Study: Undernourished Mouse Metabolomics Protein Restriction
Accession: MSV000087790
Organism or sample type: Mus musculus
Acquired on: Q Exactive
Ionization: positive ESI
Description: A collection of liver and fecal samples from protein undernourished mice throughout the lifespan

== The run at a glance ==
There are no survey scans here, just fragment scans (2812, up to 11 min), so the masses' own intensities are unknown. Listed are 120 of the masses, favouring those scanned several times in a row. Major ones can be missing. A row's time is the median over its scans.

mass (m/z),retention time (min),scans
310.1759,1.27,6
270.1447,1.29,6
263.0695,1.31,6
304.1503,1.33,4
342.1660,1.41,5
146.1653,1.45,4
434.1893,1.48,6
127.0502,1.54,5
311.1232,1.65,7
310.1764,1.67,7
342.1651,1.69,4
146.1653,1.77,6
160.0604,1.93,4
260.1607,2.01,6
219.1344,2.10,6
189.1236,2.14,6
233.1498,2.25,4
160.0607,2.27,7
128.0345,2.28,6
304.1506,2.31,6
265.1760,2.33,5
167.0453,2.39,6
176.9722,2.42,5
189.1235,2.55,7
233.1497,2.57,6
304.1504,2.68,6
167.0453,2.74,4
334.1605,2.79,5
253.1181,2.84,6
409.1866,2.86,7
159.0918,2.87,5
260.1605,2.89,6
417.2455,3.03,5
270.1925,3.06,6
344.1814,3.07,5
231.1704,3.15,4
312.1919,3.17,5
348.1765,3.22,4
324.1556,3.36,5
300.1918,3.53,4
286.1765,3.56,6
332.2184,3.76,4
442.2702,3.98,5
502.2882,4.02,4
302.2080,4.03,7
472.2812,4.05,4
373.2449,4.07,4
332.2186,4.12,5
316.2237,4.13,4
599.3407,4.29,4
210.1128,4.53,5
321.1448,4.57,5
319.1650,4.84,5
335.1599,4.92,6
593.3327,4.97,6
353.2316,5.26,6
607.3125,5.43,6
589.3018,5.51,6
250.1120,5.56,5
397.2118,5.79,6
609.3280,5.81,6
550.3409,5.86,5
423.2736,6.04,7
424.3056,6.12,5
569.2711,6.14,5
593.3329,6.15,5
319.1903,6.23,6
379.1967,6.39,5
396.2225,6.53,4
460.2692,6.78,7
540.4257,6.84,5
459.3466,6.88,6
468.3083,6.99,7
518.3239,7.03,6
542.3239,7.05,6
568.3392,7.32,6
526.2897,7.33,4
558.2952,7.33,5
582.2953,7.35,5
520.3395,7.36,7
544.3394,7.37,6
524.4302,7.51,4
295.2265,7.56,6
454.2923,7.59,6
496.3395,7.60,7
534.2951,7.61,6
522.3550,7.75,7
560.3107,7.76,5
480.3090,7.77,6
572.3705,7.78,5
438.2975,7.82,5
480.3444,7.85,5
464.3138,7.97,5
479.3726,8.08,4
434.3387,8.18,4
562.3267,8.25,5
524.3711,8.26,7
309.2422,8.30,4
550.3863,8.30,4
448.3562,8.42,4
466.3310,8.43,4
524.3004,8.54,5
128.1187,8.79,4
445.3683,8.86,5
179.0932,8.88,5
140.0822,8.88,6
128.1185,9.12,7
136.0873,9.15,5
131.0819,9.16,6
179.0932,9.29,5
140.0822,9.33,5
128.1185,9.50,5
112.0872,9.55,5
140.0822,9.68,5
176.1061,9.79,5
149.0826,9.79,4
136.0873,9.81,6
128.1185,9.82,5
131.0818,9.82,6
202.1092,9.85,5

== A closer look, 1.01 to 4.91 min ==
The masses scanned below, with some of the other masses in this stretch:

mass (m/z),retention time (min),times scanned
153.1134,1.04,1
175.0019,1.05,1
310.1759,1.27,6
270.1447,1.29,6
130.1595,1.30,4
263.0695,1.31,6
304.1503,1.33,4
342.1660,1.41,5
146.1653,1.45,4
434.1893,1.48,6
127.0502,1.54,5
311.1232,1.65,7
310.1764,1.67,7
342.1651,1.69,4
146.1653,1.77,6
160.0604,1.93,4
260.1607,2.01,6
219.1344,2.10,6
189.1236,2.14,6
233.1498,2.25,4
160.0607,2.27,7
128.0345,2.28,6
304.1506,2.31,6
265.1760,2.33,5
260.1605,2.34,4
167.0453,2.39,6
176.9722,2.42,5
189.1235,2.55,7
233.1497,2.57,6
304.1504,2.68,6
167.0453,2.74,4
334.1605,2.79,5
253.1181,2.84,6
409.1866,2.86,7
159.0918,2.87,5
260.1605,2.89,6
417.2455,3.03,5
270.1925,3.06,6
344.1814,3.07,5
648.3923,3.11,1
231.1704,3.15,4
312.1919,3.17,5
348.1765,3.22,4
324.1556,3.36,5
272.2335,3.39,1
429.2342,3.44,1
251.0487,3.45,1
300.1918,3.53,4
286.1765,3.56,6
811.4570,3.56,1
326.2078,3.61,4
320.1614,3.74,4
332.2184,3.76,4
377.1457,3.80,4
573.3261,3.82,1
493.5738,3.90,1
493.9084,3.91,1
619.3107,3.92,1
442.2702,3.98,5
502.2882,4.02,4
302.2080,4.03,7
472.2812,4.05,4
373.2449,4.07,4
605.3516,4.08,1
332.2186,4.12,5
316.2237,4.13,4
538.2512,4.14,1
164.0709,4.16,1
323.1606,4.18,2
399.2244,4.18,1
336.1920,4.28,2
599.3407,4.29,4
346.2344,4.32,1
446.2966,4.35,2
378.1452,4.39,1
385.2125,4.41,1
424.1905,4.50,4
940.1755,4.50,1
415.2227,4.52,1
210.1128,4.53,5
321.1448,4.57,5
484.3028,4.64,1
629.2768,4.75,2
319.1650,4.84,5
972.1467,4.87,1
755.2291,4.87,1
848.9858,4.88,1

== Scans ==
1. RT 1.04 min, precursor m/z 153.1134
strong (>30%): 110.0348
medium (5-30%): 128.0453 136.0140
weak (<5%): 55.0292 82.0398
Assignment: The ion is C7H13N4+. A better scan would help confirm this.

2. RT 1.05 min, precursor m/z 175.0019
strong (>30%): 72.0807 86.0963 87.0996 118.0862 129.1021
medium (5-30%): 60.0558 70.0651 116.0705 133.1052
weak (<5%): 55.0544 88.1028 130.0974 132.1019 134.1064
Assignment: No confident formula. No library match.

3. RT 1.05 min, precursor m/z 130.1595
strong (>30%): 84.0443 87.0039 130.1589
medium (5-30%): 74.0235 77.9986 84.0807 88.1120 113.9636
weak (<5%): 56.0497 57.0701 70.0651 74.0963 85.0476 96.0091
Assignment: The ion is C8H20N+. A better scan would help confirm this. Much of the strong signal is not assigned to this ion.

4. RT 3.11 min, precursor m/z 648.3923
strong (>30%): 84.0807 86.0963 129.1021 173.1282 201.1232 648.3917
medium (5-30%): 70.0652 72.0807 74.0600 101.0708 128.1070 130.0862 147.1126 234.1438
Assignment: [M+H]+ of C28H53N7O10; a weak lead is CC(C)CC(N)C(=O)NC(CC(C)C)C(=O)NC(C(=O)NC(CO)C(=O)NC(CO)C(=O)NC(CCCCN)C(=O)O)C(C)O or something close to it.
Annotated peaks:
  648.3917 = precursor
  234.1438 = C9H20N3O4+
  201.1232 = C9H17N2O3+
  173.1282 = C8H17N2O2+
  147.1126 = C6H15N2O2+
  130.0862 = C6H12NO2+
  129.1021 = C6H13N2O+
  128.1070 = C7H14NO+
  101.0708 = C4H9N2O+
  86.0963 = C5H12N+
  84.0807 = C5H10N+
  74.0600 = C3H8NO+
  72.0807 = C4H10N+
  70.0652 = C4H8N+

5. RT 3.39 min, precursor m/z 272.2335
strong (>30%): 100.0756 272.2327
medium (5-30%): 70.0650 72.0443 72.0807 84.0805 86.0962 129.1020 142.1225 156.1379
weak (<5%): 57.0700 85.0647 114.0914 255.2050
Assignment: Ion C14H30N3O2+, likely [M+H]+ of C14H29N3O2; structure open.
Ranked candidates for C14H29N3O2 [M+H]+:
  CCCCC(=O)NCCCCNCCCNC(C)=O (in silico): 16%
  CCCCC(=O)NCCCNCCCCNC(C)=O (in silico): 5%
  other: 79%
Annotated peaks:
  272.2327 = precursor
  156.1379 = C9H18NO+
  142.1225 = C8H16NO+
  129.1020 = C6H13N2O+
  114.0914 = C6H12NO+
  100.0756 = C5H10NO+
  86.0962 = C5H12N+
  85.0647 = C5H9O+
  84.0805 = C5H10N+
  72.0807 = C4H10N+
  72.0443 = C3H6NO+
  70.0650 = C4H8N+

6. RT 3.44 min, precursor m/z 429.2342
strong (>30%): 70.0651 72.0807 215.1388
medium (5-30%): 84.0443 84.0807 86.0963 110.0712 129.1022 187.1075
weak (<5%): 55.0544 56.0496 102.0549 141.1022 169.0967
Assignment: Ion C19H33N4O7+, likely [M+H]+ of C19H32N4O7; structure open. Class: Polypeptides.
Ranked candidates for C19H32N4O7 [M+H]+:
  CC(C)C(N)C(=O)NC(CC(=O)O)C(=O)N1CCCC1C(=O)NC(C(=O)O)C(C)C (in silico): 22%
  other: 78%
Annotated peaks:
  215.1388 = C10H19N2O3+
  187.1075 = C8H15N2O3+
  129.1022 = C6H13N2O+
  110.0712 = C5H8N3+
  86.0963 = C5H12N+
  84.0807 = C5H10N+
  84.0443 = C4H6NO+
  72.0807 = C4H10N+
  70.0651 = C4H8N+

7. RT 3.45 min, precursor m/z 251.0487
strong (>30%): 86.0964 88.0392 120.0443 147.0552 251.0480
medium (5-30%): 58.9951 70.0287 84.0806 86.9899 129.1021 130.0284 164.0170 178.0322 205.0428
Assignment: Ion C11H11N2O3S+, likely [M+H]+ of C11H10N2O3S; structure open.
Ranked candidates for C11H10N2O3S [M+H]+:
  O=C(O)C1CSC2(N1)C(=O)Nc1ccccc12: 26%
  O=C(O)C1CSC2Nc3ccccc3C(=O)N21 (in silico): 9%
  other: 65%
Annotated peaks:
  251.0480 = precursor
  205.0428 = C10H9N2OS+
  178.0322 = C9H8NOS+
  164.0170 = C8H6NOS+
  147.0552 = C8H7N2O+
  120.0443 = C7H6NO+
  88.0392 = C3H6NO2+
  86.9899 = C3H3OS+
  70.0287 = C3H4NO+
  58.9951 = C2H3S+

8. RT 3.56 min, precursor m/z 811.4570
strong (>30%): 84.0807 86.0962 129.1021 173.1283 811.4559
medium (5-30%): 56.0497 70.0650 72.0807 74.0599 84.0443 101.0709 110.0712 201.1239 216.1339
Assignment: Small ions: 101.0709 C4H9N2O+, 86.0962 C5H12N+, 84.0807 C5H10N+, 84.0443 C4H6NO+, 74.0599 C3H8NO+, 72.0807 C4H10N+, 70.0650 C4H8N+, 56.0497 C3H6N+. Often a marker: 86.0962 (leucine or isoleucine immonium), 84.0807 (lysine or pipecolate immonium), 70.0650 (proline immonium); isomers are possible. No confident formula. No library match.

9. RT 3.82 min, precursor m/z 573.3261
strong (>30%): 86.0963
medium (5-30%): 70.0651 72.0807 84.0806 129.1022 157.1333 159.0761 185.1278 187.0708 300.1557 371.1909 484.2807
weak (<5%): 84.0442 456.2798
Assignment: Tentative composition C25H45N6O9+. A better scan would help confirm this.
Annotated peaks:
  456.2798 = C21H38N5O6+
  371.1909 = C16H27N4O6+
  300.1557 = C13H22N3O5+
  187.0708 = C7H11N2O4+
  185.1278 = C9H17N2O2+
  159.0761 = C6H11N2O3+
  157.1333 = C8H17N2O+
  129.1022 = C6H13N2O+
  86.0963 = C5H12N+
  84.0806 = C5H10N+
  72.0807 = C4H10N+
  70.0651 = C4H8N+

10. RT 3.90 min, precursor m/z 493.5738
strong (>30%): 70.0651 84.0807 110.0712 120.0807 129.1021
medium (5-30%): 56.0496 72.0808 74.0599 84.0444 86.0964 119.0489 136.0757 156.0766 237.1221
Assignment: Small ions: 136.0757 C8H10NO+, 120.0807 C8H10N+, 86.0964 C5H12N+, 84.0807 C5H10N+, 84.0444 C4H6NO+, 74.0599 C3H8NO+, 72.0808 C4H10N+, 70.0651 C4H8N+, 56.0496 C3H6N+. Often a marker: 136.0757 (tyrosine immonium), 120.0807 (phenylalanine immonium), 86.0964 (leucine or isoleucine immonium); isomers are possible. No confident formula. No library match.

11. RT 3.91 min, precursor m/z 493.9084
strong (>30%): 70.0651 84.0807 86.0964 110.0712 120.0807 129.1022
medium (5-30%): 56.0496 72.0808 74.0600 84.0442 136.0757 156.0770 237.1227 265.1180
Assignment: Small ions: 136.0757 C8H10NO+, 120.0807 C8H10N+, 86.0964 C5H12N+, 84.0807 C5H10N+, 84.0442 C4H6NO+, 74.0600 C3H8NO+, 72.0808 C4H10N+, 70.0651 C4H8N+, 56.0496 C3H6N+. Often a marker: 136.0757 (tyrosine immonium), 120.0807 (phenylalanine immonium), 86.0964 (leucine or isoleucine immonium); isomers are possible. No confident formula. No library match.

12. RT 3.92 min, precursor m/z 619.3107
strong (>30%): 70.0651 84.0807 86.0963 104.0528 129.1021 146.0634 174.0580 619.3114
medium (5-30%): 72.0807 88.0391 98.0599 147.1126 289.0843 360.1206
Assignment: Ion C26H47N6O9S+, likely [M+H]+ of C26H46N6O9S; structure open. Class: Polypeptides.
Ranked candidates for C26H46N6O9S [M+H]+:
  CCC(C)C(NC(=O)C(C)NC(=O)C(CC(=O)O)NC(=O)C(CCSC)NC(C)=O)C(=O)NC(CCCCN)C(=O)O (in silico): 15%
  other: 85%
Annotated peaks:
  619.3114 = precursor
  174.0580 = C7H12NO2S+
  147.1126 = C6H15N2O2+
  146.0634 = C6H12NOS+
  129.1021 = C6H13N2O+
  104.0528 = C4H10NS+
  98.0599 = C5H8NO+
  88.0391 = C3H6NO2+
  86.0963 = C5H12N+
  84.0807 = C5H10N+
  72.0807 = C4H10N+
  70.0651 = C4H8N+

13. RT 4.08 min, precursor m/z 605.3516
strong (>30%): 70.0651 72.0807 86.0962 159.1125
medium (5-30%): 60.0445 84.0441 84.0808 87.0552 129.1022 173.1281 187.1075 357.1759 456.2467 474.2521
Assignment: Ion C26H49N6O10+, likely [M+H]+ of C26H48N6O10; structure open.
Annotated peaks:
  187.1075 = C8H15N2O3+
  173.1281 = C8H17N2O2+
  159.1125 = C7H15N2O2+
  129.1022 = C6H13N2O+
  87.0552 = C3H7N2O+
  86.0962 = C5H12N+
  84.0808 = C5H10N+
  84.0441 = C4H6NO+
  72.0807 = C4H10N+
  70.0651 = C4H8N+
  60.0445 = C2H6NO+

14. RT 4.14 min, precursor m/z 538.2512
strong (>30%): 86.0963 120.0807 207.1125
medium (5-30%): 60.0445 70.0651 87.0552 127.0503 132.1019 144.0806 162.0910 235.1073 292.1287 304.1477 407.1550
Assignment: Ion C24H36N5O9+, likely [M+H]+ of C24H35N5O9; structure open. Class: Polypeptides.
Ranked candidates for C24H35N5O9 [M+H]+:
  CC(C)CC(NC(=O)C(CC(=O)O)NC(=O)CNC(=O)C(Cc1ccccc1)NC(=O)C(N)CO)C(=O)O (in silico): 10%
  CCC(C)C(NC(=O)C(CC(=O)O)NC(=O)CNC(=O)C(Cc1ccccc1)NC(=O)C(N)CO)C(=O)O (in silico): 3%
  other: 87%
Annotated peaks:
  407.1550 = C18H23N4O7+
  304.1477 = C7H22N5O8+
  292.1287 = C14H18N3O4+
  235.1073 = C12H15N2O3+
  207.1125 = C11H15N2O2+
  162.0910 = C10H12NO+
  144.0806 = C10H10N+
  132.1019 = C6H14NO2+
  127.0503 = C5H7N2O2+
  120.0807 = C8H10N+
  87.0552 = C3H7N2O+
  86.0963 = C5H12N+
  70.0651 = C4H8N+
  60.0445 = C2H6NO+

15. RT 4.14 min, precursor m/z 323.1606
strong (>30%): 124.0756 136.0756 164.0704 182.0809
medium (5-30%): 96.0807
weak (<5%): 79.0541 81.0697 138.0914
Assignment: Tentative composition C16H23N2O5+.
Annotated peaks:
  182.0809 = C9H12NO3+
  164.0704 = C9H10NO2+
  136.0756 = C8H10NO+
  124.0756 = C7H10NO+
  96.0807 = C6H10N+

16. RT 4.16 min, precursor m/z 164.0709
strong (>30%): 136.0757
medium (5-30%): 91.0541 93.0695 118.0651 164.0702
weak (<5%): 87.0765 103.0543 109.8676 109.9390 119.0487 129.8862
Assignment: The ion is C9H10NO2+.
Annotated peaks:
  164.0702 = precursor
  136.0757 = C8H10NO+
  119.0487 = C8H7O+
  118.0651 = C8H8N+
  93.0695 = C7H9+
  91.0541 = C7H7+

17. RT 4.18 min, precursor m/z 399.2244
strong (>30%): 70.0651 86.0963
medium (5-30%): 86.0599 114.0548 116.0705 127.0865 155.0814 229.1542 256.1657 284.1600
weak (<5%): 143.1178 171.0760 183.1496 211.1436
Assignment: Ion C18H31N4O6+, likely [M+H]+ of C18H30N4O6; structure open. Class: Polypeptides.
Annotated peaks:
  284.1600 = C13H22N3O4+
  256.1657 = C12H22N3O3+
  229.1542 = C11H21N2O3+
  155.0814 = C7H11N2O2+
  143.1178 = C7H15N2O+
  127.0865 = C6H11N2O+
  116.0705 = C5H10NO2+
  114.0548 = C5H8NO2+
  86.0963 = C5H12N+
  86.0599 = C4H8NO+
  70.0651 = C4H8N+

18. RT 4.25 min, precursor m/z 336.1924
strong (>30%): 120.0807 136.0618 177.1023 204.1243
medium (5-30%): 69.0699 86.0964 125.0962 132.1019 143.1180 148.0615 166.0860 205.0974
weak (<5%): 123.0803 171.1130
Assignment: Ion C17H26N3O4+, likely [M+H]+ of C17H25N3O4; structure open.
Ranked candidates for C17H25N3O4 [M+H]+:
  Gly-Leu-Phe, CC(C)CC(NC(=O)CN)C(=O)NC(Cc1ccccc1)C(=O)O: 8%
  Gly-Phe-Leu, CC(C)CC(NC(=O)C(Cc1ccccc1)NC(=O)CN)C(=O)O: 4%
  other: 88%
Annotated peaks:
  205.0974 = C11H13N2O2+
  204.1243 = C12H16N2O+•
  177.1023 = C10H13N2O+
  171.1130 = C8H15N2O2+
  166.0860 = C9H12NO2+
  143.1180 = C7H15N2O+
  132.1019 = C6H14NO2+
  125.0962 = C8H13O+
  123.0803 = C8H11O+
  120.0807 = C8H10N+
  86.0964 = C5H12N+
  69.0699 = C5H9+

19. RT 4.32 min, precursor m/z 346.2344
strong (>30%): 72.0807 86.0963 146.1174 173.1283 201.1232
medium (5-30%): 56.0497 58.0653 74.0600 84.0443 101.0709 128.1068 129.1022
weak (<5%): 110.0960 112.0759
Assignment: Ion C16H32N3O5+, likely [M+H]+ of C16H31N3O5; structure open. Class: Polypeptides.
Annotated peaks:
  201.1232 = C9H17N2O3+
  173.1283 = C8H17N2O2+
  146.1174 = C7H16NO2+
  129.1022 = C6H13N2O+
  128.1068 = C7H14NO+
  110.0960 = C7H12N+
  101.0709 = C4H9N2O+
  86.0963 = C5H12N+
  84.0443 = C4H6NO+
  74.0600 = C3H8NO+
  72.0807 = C4H10N+
  58.0653 = C3H8N+
  56.0497 = C3H6N+

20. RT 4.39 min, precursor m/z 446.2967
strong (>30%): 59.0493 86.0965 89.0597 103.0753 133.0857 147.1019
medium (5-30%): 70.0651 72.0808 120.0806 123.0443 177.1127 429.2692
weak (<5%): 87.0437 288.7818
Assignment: The ion is C19H44NO10+. Class: Organooxygen compounds.
Annotated peaks:
  429.2692 = C19H41O10+
  177.1127 = C8H17O4+
  147.1019 = C7H15O3+
  133.0857 = C6H13O3+
  123.0443 = C7H7O2+
  103.0753 = C5H11O2+
  89.0597 = C4H9O2+
  87.0437 = C4H7O2+
  59.0493 = C3H7O+

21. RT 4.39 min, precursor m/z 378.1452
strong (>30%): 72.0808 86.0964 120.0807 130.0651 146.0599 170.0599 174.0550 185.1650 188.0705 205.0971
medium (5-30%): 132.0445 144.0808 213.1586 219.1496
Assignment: Ion C21H20N3O4+, likely [M+H]+ of C21H19N3O4; structure open.
Annotated peaks:
  205.0971 = C11H13N2O2+
  188.0705 = C11H10NO2+
  174.0550 = C10H8NO2+
  170.0599 = C11H8NO+
  146.0599 = C9H8NO+
  144.0808 = C10H10N+
  132.0445 = C8H6NO+
  130.0651 = C9H8N+
  120.0807 = C8H10N+
  86.0964 = C5H12N+
  72.0808 = C4H10N+

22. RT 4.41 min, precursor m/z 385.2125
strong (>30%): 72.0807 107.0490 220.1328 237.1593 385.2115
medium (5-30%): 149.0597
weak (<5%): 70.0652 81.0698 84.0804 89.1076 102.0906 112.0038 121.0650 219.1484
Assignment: The ion is C22H29N2O4+.
Annotated peaks:
  385.2115 = precursor
  237.1593 = C13H21N2O2+
  220.1328 = C13H18NO2+
  219.1484 = C13H19N2O+
  149.0597 = C9H9O2+
  121.0650 = C8H9O+
  107.0490 = C7H7O+
  72.0807 = C4H10N+

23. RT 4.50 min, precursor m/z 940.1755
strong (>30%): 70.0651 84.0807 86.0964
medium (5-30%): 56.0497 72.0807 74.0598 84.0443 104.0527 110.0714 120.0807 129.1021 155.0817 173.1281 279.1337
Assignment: Small ions: 120.0807 C8H10N+, 86.0964 C5H12N+, 84.0807 C5H10N+, 84.0443 C4H6NO+, 74.0598 C3H8NO+, 72.0807 C4H10N+, 70.0651 C4H8N+, 56.0497 C3H6N+. Often a marker: 86.0964 (leucine or isoleucine immonium), 84.0807 (lysine or pipecolate immonium), 70.0651 (proline immonium); isomers are possible. No confident formula. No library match.

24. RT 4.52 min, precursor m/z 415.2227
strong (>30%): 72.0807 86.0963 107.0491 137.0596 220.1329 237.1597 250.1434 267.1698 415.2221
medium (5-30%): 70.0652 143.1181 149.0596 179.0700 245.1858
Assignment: Ion C23H31N2O5+, likely [M+H]+ of C23H30N2O5; structure open.
Ranked candidates for C23H30N2O5 [M+H]+:
  COc1cc(CCC(=O)NCCCCNC(=O)CCc2ccc(O)cc2)ccc1O (in silico): 21%
  other: 79%
Annotated peaks:
  415.2221 = precursor
  267.1698 = C14H23N2O3+
  250.1434 = C14H20NO3+
  245.1858 = C12H25N2O3+
  237.1597 = C13H21N2O2+
  220.1329 = C13H18NO2+
  179.0700 = C10H11O3+
  149.0596 = C9H9O2+
  143.1181 = C7H15N2O+
  137.0596 = C8H9O2+
  107.0491 = C7H7O+
  86.0963 = C5H12N+
  72.0807 = C4H10N+
  70.0652 = C4H8N+

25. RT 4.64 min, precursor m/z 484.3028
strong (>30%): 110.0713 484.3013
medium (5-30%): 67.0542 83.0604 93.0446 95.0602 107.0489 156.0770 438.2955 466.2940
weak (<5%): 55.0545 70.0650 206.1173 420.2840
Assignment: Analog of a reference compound (CCCCCCCCCCCC(=O)NC(Cc1c[nH]cn1)C(=O)O); mass difference +146.0579, +C6H10O4. Formula C24H41N3O7, [M+H]+. Treat the relationship as a lead only.
Annotated peaks:
  484.3013 = precursor
  438.2955 = C23H40N3O5+
  156.0770 = C6H10N3O2+
  110.0713 = C5H8N3+
  95.0602 = C5H7N2+
  93.0446 = C5H5N2+
  83.0604 = C4H7N2+
  67.0542 = C5H7+

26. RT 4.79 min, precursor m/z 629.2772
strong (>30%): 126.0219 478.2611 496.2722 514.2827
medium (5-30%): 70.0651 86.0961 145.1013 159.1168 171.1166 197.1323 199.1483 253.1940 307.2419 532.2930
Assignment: Ion C26H49N2O11S2+, likely [M+NH4]+ of C26H45NO11S2; structure open. Class: Steroids and steroid derivatives.
Annotated peaks:
  532.2930 = C26H46NO8S+
  496.2722 = C22H42NO11+
  253.1940 = C19H25+
  199.1483 = C15H19+
  197.1323 = C15H17+
  171.1166 = C13H15+
  159.1168 = C12H15+
  145.1013 = C11H13+
  126.0219 = C2H8NO3S+
  86.0961 = C5H12N+
  70.0651 = C4H8N+

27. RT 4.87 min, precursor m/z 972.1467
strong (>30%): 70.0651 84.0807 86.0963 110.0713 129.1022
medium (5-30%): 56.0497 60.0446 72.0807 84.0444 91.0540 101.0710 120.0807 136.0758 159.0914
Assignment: Small ions: 159.0914 C10H11N2+, 136.0758 C8H10NO+, 129.1022 C6H13N2O+, 120.0807 C8H10N+, 101.0710 C4H9N2O+, 91.0540 C7H7+, 86.0963 C5H12N+, 84.0807 C5H10N+, 84.0444 C4H6NO+, 72.0807 C4H10N+, 70.0651 C4H8N+, 60.0446 C2H6NO+, 56.0497 C3H6N+. Often a marker: 136.0758 (tyrosine immonium), 120.0807 (phenylalanine immonium), 86.0963 (leucine or isoleucine immonium); isomers are possible. No confident formula. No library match.

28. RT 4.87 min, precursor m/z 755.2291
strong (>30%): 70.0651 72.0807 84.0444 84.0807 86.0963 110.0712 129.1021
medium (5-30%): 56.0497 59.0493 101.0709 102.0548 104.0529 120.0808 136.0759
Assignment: Formula C24H42N4O23 ([M+H]+), rings plus double bonds: 6. No structure assigned.
Annotated peaks:
  136.0759 = C8H10NO+
  129.1021 = C6H13N2O+
  120.0808 = C8H10N+
  110.0712 = C5H8N3+
  102.0548 = C4H8NO2+
  101.0709 = C4H9N2O+
  86.0963 = C5H12N+
  84.0807 = C5H10N+
  84.0444 = C4H6NO+
  72.0807 = C4H10N+
  70.0651 = C4H8N+
  59.0493 = C3H7O+
  56.0497 = C3H6N+

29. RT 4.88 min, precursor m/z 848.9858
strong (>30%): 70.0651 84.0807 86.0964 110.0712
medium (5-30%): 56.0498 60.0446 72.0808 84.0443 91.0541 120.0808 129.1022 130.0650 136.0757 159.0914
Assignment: Small ions: 159.0914 C10H11N2+, 130.0650 C9H8N+, 120.0808 C8H10N+, 91.0541 C7H7+, 86.0964 C5H12N+, 84.0807 C5H10N+, 84.0443 C4H6NO+, 72.0808 C4H10N+, 70.0651 C4H8N+, 60.0446 C2H6NO+, 56.0498 C3H6N+. Often a marker: 120.0808 (phenylalanine immonium), 86.0964 (leucine or isoleucine immonium), 84.0807 (lysine or pipecolate immonium); isomers are possible. No confident formula. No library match.

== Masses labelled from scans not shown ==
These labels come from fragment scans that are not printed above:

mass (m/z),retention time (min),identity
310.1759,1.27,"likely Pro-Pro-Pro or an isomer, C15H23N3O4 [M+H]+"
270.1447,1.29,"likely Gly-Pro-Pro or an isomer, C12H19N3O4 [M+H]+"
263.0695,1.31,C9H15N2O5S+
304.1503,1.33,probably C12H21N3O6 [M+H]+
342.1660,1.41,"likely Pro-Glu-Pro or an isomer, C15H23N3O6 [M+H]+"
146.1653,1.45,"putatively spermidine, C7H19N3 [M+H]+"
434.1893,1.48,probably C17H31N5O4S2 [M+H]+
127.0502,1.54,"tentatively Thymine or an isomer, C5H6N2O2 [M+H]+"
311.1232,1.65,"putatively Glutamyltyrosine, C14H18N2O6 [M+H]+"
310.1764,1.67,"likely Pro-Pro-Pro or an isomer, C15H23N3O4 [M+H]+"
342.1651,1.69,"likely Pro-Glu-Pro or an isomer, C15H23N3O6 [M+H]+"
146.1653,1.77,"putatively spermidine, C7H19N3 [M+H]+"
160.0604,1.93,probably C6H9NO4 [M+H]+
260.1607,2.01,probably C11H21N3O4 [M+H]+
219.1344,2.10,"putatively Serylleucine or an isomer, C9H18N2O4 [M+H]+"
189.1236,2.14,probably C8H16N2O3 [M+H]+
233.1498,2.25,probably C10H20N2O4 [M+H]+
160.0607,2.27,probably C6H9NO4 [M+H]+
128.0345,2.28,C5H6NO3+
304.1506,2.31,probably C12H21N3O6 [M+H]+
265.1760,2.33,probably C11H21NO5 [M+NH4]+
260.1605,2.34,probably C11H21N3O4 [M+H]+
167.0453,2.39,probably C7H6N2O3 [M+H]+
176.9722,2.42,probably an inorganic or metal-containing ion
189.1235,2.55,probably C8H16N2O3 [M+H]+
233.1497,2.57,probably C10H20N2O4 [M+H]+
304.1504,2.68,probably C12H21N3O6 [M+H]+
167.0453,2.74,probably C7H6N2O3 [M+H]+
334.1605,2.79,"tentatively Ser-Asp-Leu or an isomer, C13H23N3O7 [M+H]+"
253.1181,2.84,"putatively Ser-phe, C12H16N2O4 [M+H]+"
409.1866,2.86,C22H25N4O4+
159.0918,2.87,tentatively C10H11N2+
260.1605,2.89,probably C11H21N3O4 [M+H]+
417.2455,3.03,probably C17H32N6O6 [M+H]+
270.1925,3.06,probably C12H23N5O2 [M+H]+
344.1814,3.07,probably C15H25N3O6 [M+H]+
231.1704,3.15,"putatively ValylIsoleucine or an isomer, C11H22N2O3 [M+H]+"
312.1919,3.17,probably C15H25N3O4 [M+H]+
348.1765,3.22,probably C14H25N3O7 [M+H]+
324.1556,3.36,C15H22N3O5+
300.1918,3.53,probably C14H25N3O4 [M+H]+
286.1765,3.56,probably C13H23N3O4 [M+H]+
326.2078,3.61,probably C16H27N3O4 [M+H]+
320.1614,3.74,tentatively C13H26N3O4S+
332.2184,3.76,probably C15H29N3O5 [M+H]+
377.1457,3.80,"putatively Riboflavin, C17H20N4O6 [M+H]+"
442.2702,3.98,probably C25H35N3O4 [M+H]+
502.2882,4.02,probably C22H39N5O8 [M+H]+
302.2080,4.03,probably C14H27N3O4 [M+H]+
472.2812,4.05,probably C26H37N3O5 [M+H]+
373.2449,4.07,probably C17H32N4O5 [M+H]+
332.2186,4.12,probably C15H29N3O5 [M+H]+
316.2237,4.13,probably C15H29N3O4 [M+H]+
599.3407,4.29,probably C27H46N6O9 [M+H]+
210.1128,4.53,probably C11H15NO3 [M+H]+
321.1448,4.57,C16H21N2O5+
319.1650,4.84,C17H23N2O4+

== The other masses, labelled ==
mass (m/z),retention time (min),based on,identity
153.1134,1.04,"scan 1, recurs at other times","probably C7H13N4+ (perhaps background, or a peak's tail)"
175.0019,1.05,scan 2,no label
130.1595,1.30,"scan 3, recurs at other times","probably C8H20N+ (the spectrum may be mixed) (perhaps background, or a peak's tail)"
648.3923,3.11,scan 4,"tentatively CC(C)CC(N)C(=O)NC(CC(C)C)C(=O)NC(C(=O)NC(CO)C(=O)NC(CO)C(=O)NC(CCCCN)C(=O)O)C(C)O or an isomer, C28H53N7O10 [M+H]+"
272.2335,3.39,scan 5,probably C14H29N3O2 [M+H]+
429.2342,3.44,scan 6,probably C19H32N4O7 [M+H]+
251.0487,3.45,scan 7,probably C11H10N2O3S [M+H]+
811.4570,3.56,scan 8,no label
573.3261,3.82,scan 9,tentatively C25H45N6O9+
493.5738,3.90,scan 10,no label
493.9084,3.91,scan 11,no label
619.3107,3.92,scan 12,probably C26H46N6O9S [M+H]+
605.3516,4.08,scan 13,probably C26H48N6O10 [M+H]+
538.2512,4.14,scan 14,probably C24H35N5O9 [M+H]+
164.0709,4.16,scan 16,C9H10NO2+
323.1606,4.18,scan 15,tentatively C16H23N2O5+
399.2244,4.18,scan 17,probably C18H30N4O6 [M+H]+
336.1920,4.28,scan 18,probably C17H25N3O4 [M+H]+
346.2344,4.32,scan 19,probably C16H31N3O5 [M+H]+
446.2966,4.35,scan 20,"C19H44NO10+, in a PEG-type series, so probably a contaminant"
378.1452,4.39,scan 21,probably C21H19N3O4 [M+H]+
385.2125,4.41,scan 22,C22H29N2O4+
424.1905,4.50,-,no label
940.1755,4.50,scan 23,no label
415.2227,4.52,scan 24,probably C23H30N2O5 [M+H]+
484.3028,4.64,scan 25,probably C24H41N3O7 [M+H]+
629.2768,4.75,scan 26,probably C26H45NO11S2 [M+NH4]+
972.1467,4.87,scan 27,no label
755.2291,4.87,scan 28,probably C24H42N4O23 [M+H]+
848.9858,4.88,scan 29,no label